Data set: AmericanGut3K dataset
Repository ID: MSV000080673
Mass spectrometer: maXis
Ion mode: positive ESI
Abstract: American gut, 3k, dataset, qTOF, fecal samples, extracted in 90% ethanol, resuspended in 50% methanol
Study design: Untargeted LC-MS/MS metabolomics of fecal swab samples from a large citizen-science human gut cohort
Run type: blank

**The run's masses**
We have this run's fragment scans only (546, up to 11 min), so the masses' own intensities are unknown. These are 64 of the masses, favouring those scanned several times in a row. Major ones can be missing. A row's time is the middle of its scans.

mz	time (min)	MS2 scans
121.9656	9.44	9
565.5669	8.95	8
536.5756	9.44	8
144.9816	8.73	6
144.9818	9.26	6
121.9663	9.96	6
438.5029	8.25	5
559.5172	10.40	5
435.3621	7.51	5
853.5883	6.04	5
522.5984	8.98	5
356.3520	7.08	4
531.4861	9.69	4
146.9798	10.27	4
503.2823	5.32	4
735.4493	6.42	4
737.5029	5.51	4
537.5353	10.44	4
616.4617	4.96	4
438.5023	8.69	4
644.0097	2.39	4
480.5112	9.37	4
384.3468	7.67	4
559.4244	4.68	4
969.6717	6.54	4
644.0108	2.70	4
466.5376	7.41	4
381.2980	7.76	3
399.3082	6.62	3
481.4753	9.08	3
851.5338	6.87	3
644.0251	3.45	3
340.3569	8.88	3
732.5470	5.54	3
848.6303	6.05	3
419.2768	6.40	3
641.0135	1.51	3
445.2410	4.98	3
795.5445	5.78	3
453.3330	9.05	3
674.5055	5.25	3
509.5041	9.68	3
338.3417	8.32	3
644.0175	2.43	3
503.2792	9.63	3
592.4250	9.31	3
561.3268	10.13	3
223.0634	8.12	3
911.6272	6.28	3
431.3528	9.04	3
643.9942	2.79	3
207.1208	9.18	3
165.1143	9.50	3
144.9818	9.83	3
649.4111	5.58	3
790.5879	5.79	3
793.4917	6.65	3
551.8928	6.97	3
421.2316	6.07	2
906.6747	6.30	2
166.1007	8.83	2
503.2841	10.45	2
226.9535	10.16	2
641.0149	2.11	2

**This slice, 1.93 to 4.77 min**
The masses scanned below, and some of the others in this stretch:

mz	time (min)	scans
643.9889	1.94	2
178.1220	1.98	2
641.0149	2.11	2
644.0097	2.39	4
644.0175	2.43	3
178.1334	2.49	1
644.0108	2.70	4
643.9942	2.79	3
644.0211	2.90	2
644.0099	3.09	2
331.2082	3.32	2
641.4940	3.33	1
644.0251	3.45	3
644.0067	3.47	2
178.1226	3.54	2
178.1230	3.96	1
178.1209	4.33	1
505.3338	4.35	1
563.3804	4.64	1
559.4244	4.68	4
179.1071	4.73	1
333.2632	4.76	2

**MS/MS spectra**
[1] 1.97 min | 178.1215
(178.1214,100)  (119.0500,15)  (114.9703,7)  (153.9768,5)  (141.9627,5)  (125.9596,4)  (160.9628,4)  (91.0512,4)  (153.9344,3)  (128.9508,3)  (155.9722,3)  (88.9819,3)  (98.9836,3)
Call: Composition C11H16NO+; not identified further. This scan alone may not settle the call.

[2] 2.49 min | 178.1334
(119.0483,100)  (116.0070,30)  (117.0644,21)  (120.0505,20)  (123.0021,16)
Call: Tentative composition C10H16N3+.

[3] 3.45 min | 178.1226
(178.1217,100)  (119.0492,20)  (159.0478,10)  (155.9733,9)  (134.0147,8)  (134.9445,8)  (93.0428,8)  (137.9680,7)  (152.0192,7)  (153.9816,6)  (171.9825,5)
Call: Tentative composition C11H16NO+.

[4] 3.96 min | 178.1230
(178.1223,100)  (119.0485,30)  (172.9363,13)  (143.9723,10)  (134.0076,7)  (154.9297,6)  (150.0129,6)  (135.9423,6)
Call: Tentative composition C11H16NO+.

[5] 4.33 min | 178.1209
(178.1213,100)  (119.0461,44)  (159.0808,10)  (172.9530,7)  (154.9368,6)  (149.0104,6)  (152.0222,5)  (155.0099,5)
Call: Tentative composition C9H17NNaO+. This scan alone may not settle the call. (p = 0.65).
Assigned peaks:
119.0461: C6H8NaO+ loss of C3H9N
178.1213: precursor

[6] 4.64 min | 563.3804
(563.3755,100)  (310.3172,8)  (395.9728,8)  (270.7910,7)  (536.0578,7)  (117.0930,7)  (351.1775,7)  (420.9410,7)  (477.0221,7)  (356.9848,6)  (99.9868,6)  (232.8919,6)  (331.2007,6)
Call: Tentative composition C27H56NaO10+. This ion alone may not settle the call.

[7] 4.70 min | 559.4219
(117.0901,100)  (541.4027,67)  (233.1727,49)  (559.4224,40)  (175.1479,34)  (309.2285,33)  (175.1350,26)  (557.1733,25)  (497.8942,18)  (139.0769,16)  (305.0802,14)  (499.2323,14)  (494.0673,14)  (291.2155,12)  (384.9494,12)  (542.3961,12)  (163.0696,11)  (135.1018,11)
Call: Neutral losses: NH3 to 542.3961. By mass alone: 135.1018 C6H15O3+.

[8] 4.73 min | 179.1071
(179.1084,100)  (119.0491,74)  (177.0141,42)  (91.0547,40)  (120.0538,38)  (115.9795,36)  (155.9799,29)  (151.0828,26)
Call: C11H15O2+; most likely C11H14O2 as [M+H]+. No structure assigned.

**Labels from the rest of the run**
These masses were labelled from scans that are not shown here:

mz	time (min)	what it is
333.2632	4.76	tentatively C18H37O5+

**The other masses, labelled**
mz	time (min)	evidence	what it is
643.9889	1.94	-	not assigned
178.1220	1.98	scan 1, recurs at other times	probably C11H16NO+ (perhaps background, or a peak's tail)
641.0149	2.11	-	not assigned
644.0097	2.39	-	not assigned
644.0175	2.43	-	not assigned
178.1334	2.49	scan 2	tentatively C10H16N3+
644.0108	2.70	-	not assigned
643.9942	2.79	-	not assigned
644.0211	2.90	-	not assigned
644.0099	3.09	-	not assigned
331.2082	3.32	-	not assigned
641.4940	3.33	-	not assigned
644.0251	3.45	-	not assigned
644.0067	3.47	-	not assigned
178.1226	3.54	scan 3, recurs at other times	tentatively C11H16NO+ (perhaps background, or a peak's tail)
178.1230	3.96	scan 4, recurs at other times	tentatively C11H16NO+ (perhaps background, or a peak's tail)
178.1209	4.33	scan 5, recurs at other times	tentatively C9H17NNaO+ (perhaps background, or a peak's tail)
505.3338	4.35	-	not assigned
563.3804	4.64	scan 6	tentatively C27H56NaO10+
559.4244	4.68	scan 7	not assigned
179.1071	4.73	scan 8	probably C11H14O2 [M+H]+